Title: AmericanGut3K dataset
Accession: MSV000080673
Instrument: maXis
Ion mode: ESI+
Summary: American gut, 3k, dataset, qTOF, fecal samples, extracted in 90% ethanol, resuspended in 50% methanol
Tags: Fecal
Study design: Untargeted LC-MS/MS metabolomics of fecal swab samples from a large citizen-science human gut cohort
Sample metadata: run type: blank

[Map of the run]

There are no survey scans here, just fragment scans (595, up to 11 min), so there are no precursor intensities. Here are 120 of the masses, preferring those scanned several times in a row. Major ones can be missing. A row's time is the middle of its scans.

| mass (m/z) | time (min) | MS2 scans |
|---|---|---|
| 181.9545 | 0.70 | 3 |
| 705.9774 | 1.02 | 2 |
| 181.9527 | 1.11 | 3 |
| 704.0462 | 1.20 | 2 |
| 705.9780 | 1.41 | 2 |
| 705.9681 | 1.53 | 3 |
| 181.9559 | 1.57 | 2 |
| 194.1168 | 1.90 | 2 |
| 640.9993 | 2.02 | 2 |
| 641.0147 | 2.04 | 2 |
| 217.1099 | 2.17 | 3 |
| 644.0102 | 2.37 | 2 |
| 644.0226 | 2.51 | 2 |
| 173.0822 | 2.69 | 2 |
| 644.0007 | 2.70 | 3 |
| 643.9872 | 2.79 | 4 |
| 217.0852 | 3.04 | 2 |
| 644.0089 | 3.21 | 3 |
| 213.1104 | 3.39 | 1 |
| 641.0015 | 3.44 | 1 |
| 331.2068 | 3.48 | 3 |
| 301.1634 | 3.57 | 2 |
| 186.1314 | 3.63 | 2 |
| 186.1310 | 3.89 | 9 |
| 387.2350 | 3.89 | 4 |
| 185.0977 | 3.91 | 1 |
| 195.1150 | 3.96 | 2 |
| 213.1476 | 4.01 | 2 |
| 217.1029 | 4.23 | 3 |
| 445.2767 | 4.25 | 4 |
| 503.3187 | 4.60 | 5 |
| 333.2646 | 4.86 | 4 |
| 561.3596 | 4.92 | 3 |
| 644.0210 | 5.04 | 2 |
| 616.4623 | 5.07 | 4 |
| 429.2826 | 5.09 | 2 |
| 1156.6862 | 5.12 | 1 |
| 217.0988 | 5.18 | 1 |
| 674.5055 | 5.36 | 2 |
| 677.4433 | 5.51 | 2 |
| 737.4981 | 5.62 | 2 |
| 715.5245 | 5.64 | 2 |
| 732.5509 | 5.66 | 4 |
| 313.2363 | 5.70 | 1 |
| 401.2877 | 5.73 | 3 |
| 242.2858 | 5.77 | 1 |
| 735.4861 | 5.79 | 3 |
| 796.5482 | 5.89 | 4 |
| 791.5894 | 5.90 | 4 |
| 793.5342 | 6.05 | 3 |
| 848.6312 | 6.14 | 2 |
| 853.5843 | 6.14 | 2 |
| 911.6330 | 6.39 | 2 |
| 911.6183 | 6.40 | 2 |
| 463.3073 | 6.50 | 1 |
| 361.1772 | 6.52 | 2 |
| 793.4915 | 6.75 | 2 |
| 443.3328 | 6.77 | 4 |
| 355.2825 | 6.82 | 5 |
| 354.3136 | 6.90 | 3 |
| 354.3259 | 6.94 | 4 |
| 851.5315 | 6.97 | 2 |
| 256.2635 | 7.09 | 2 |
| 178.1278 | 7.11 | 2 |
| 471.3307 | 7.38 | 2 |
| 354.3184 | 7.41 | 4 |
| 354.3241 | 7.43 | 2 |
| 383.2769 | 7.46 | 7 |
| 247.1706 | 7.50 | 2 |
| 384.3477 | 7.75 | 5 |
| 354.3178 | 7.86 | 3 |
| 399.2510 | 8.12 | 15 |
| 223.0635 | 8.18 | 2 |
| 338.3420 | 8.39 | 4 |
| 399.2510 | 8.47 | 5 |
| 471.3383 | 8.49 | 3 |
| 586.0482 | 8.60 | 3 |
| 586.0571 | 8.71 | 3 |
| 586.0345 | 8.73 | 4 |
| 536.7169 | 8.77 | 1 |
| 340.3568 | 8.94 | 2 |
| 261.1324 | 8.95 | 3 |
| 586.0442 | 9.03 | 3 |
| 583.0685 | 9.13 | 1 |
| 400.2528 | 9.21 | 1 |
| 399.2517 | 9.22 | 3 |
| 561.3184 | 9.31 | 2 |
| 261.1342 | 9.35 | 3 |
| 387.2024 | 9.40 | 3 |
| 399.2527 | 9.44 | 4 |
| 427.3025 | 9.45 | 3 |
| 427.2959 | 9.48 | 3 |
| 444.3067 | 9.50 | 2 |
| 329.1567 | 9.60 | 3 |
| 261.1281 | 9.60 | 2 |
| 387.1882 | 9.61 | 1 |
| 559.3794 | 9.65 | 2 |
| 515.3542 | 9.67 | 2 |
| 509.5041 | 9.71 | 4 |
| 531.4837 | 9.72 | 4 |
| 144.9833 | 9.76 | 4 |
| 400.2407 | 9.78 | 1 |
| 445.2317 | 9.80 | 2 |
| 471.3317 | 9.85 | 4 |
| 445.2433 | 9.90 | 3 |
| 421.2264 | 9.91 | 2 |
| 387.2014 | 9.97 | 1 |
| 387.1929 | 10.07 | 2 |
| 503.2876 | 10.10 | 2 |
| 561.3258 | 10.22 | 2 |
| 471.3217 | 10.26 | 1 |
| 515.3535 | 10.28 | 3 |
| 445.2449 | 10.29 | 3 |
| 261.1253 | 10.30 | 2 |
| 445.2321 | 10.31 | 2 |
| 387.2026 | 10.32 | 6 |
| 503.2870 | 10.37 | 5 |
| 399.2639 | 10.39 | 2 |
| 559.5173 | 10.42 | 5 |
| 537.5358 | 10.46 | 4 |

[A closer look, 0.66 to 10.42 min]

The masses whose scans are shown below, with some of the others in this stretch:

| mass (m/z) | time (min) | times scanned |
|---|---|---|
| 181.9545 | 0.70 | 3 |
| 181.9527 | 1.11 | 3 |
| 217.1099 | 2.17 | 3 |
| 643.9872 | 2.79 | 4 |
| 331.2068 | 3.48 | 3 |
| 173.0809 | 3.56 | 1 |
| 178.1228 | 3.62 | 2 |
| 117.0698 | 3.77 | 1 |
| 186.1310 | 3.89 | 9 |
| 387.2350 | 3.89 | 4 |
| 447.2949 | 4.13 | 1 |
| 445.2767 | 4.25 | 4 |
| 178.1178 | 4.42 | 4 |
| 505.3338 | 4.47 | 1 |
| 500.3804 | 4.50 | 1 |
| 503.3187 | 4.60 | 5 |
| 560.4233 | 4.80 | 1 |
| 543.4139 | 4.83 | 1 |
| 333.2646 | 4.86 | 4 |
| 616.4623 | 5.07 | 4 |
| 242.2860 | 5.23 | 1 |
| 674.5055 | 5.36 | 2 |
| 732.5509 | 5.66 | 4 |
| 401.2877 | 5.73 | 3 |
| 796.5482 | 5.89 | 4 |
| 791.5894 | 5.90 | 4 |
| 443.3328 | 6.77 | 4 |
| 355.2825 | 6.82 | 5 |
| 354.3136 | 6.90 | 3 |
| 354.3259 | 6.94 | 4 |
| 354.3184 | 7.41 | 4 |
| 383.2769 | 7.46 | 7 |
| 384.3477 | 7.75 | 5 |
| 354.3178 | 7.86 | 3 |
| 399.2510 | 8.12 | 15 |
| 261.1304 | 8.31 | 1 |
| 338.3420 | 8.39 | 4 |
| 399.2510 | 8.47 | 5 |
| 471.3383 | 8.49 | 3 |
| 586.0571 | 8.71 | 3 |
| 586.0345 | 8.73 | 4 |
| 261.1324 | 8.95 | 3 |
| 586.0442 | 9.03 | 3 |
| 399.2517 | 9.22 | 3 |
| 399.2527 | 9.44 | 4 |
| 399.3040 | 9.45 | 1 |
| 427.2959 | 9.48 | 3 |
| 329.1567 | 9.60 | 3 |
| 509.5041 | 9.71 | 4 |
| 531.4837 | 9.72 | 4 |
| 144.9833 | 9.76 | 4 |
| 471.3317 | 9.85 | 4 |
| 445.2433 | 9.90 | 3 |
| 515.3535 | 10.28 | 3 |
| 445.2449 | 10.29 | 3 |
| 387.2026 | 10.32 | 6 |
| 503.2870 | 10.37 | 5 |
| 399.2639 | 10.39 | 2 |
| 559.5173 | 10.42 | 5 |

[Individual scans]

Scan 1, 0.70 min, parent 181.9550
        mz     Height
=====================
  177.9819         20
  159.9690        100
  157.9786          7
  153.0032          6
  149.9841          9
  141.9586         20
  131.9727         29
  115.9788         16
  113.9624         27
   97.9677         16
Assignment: Reads as inorganic or metal-containing ion. Estimated probability 0.80.

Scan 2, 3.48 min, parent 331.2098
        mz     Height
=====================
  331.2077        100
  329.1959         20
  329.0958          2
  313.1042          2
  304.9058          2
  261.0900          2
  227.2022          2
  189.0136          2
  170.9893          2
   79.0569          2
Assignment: No annotation.

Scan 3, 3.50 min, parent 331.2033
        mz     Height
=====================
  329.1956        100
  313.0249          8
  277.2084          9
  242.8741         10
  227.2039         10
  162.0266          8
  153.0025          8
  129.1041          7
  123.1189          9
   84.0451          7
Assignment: Small ions: 84.0451 C4H6NO+.

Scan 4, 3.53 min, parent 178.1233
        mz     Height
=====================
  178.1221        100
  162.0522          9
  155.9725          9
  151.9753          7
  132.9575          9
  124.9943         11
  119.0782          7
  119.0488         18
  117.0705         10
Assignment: Ion formula probably C11H16NO+.

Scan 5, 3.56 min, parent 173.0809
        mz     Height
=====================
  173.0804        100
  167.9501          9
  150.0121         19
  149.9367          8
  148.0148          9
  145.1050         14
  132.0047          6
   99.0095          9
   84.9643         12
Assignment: Ion formula probably C8H13O4+. A better scan would help confirm this.

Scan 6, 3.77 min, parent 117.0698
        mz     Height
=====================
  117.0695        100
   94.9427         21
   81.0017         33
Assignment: Ion formula probably C9H9+. A better scan would help confirm this.

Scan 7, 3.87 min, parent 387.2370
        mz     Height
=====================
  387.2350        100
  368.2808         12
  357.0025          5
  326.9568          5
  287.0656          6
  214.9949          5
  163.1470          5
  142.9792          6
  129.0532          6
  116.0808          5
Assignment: Small ions: 163.1470 C12H19+, 116.0808 C4H10N3O+.

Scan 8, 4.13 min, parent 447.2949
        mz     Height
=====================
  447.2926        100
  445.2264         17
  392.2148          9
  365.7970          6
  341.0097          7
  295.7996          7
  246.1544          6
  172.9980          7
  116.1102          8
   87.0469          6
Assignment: Ion formula probably C21H44NaO8+. This ion alone may not settle the call.

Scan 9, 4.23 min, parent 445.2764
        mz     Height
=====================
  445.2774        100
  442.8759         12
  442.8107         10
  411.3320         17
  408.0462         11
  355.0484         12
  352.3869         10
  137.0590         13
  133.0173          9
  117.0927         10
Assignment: Ion formula probably C21H42NaO8+. This ion alone may not settle the call.

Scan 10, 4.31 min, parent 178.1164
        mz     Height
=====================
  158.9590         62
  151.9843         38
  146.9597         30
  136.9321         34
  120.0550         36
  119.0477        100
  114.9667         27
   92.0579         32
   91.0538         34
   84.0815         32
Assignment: Not annotated.

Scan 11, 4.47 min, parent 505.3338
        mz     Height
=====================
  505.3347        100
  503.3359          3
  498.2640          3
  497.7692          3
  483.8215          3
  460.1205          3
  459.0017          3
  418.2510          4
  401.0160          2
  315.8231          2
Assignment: Ion formula probably C26H49O9+. A better scan would help confirm this.

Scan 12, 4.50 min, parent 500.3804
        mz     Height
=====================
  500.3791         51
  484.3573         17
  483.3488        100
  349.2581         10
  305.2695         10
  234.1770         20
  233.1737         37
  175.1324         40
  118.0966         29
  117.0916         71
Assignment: Likely PPG (8), CC(O)COC(C)COC(C)COC(C)COC(C)COC(C)COC(C)COC(C)CO or a close isomer (C24H50O9, [M+NH4]+). Estimated probability 0.84.
Structure candidates for C24H50O9 [M+NH4]+, most likely first:
- PPG (8), CC(O)COC(C)COC(C)COC(C)COC(C)COC(C)COC(C)COC(C)CO, p=0.41
- CC(O)COC(C)COC(C)COC(C)COCC(C)OCC(C)OCC(C)OCC(C)O, p=0.08
- OCCCOCCCOCCCOCCCOCCCOCCCOCCCOCCCO, p=0.04
- not listed, p=0.47
Assigned peaks:
- m/z 500.3791 precursor
- m/z 483.3488 C24H51O9+ (loss of NH3)
- m/z 305.2695 C17H37O4+
- m/z 233.1737 C12H25O4+
- m/z 175.1324 C9H19O3+
- m/z 117.0916 C6H13O2+

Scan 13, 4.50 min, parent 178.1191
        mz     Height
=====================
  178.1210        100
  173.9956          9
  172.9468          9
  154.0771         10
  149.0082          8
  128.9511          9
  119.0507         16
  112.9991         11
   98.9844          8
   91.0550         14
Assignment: Ion formula probably C9H17NNaO+. A better scan would help confirm this.

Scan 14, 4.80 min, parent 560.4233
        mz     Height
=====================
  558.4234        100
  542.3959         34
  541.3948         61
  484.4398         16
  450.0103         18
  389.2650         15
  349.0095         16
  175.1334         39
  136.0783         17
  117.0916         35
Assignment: Small ions: 117.0916 C6H13O2+.

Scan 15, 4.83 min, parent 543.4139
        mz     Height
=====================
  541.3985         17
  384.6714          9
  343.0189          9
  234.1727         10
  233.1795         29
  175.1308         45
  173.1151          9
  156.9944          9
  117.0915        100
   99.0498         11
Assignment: Small ions: 117.0915 C6H13O2+.

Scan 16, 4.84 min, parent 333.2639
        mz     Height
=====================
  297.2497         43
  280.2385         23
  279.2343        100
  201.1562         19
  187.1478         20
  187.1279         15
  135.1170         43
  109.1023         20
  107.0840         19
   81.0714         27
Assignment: Ion formula probably C18H37O5+. A better scan would help confirm this.

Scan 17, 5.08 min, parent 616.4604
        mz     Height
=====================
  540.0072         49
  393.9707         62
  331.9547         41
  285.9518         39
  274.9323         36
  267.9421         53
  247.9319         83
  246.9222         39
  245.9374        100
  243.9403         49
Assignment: Ion formula probably C30H66NO11+. A better scan would help confirm this. Much of the strong signal is not assigned to this ion.

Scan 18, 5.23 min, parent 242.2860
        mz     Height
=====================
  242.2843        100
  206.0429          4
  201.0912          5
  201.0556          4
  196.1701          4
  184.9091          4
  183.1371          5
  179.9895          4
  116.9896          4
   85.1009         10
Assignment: Unassigned.

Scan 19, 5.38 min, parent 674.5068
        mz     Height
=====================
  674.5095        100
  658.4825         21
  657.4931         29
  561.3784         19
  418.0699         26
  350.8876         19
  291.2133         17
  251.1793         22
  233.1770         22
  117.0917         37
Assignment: Small ions: 117.0917 C6H13O2+.

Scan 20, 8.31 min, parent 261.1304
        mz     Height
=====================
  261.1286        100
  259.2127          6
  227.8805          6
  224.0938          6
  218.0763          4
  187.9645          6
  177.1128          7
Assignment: [M+Na]+ of C10H22O6, probably pentaethylene glycol, OCCOCCOCCOCCOCCO.

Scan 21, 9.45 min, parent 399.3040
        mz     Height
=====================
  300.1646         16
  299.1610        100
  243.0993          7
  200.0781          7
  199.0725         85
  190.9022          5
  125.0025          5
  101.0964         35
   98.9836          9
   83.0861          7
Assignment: Small ions: 101.0964 C6H13O+, 83.0861 C6H11+.

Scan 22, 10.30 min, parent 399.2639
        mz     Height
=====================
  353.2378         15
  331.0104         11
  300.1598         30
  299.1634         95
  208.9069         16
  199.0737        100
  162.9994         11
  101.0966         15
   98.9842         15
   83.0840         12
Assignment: Small ions: 101.0966 C6H13O+.

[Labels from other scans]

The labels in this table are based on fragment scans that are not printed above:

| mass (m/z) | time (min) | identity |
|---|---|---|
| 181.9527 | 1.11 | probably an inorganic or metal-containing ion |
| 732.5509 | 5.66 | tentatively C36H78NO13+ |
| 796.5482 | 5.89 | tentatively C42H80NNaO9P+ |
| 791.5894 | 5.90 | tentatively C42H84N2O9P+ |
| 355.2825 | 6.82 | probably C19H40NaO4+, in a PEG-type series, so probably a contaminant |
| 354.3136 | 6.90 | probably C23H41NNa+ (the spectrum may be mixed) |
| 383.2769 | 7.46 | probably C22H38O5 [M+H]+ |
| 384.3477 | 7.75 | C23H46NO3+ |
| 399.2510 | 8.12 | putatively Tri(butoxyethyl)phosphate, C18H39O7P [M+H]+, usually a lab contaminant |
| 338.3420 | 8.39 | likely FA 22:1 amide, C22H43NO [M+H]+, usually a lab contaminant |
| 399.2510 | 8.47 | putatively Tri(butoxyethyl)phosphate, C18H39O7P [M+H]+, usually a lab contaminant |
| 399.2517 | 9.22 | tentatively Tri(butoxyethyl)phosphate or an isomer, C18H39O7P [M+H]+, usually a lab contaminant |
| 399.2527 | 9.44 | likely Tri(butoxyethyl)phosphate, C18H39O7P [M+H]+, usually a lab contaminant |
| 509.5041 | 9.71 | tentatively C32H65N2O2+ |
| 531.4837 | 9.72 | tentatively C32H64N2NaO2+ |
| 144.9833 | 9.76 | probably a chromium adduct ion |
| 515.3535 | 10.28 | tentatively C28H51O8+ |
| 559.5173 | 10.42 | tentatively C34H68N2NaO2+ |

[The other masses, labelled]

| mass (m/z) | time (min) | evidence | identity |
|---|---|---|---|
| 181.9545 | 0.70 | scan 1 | probably an inorganic or metal-containing ion |
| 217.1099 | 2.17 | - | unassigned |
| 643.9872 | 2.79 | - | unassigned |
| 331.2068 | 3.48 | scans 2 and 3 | unassigned |
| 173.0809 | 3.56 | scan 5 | tentatively C8H13O4+ |
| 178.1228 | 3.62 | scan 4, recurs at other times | tentatively C11H16NO+ (perhaps background, or a peak's tail) |
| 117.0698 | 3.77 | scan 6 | tentatively C9H9+ |
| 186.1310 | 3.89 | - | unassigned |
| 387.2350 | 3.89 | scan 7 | unassigned |
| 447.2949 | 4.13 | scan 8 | tentatively C21H44NaO8+ |
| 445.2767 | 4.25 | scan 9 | tentatively C21H42NaO8+ |
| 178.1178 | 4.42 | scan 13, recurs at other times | tentatively C9H17NNaO+ (perhaps background, or a peak's tail) |
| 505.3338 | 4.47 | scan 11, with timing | tentatively C26H49O9+, though it may just be [M+Na]+ of the molecule that gives 500.3804 (likely PPG (8) or an isomer), usually a lab contaminant |
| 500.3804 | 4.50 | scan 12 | likely PPG (8) or an isomer, C24H50O9 [M+NH4]+, usually a lab contaminant |
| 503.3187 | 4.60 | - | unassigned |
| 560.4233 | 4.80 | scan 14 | unassigned |
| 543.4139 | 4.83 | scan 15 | unassigned |
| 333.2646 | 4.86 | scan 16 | tentatively C18H37O5+ |
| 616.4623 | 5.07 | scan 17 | tentatively C30H66NO11+ (the spectrum may be mixed) |
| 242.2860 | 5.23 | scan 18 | unassigned |
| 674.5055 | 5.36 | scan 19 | unassigned |
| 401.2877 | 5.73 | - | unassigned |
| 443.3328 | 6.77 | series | probably a PEG-type polymer or detergent, one of a series 44.026 Da apart in neutral mass |
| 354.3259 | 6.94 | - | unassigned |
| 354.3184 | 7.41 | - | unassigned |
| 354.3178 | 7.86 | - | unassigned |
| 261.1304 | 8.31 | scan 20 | likely pentaethylene glycol, C10H22O6 [M+Na]+, usually a lab contaminant |
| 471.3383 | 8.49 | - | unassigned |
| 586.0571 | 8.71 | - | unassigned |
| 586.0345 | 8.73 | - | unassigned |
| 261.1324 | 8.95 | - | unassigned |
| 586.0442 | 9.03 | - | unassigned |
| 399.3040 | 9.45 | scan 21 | unassigned |
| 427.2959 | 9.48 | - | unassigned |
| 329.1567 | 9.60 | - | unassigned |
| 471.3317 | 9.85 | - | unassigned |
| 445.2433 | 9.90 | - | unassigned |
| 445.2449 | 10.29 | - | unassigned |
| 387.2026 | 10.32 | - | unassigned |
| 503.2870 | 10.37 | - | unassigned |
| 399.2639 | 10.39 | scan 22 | unassigned |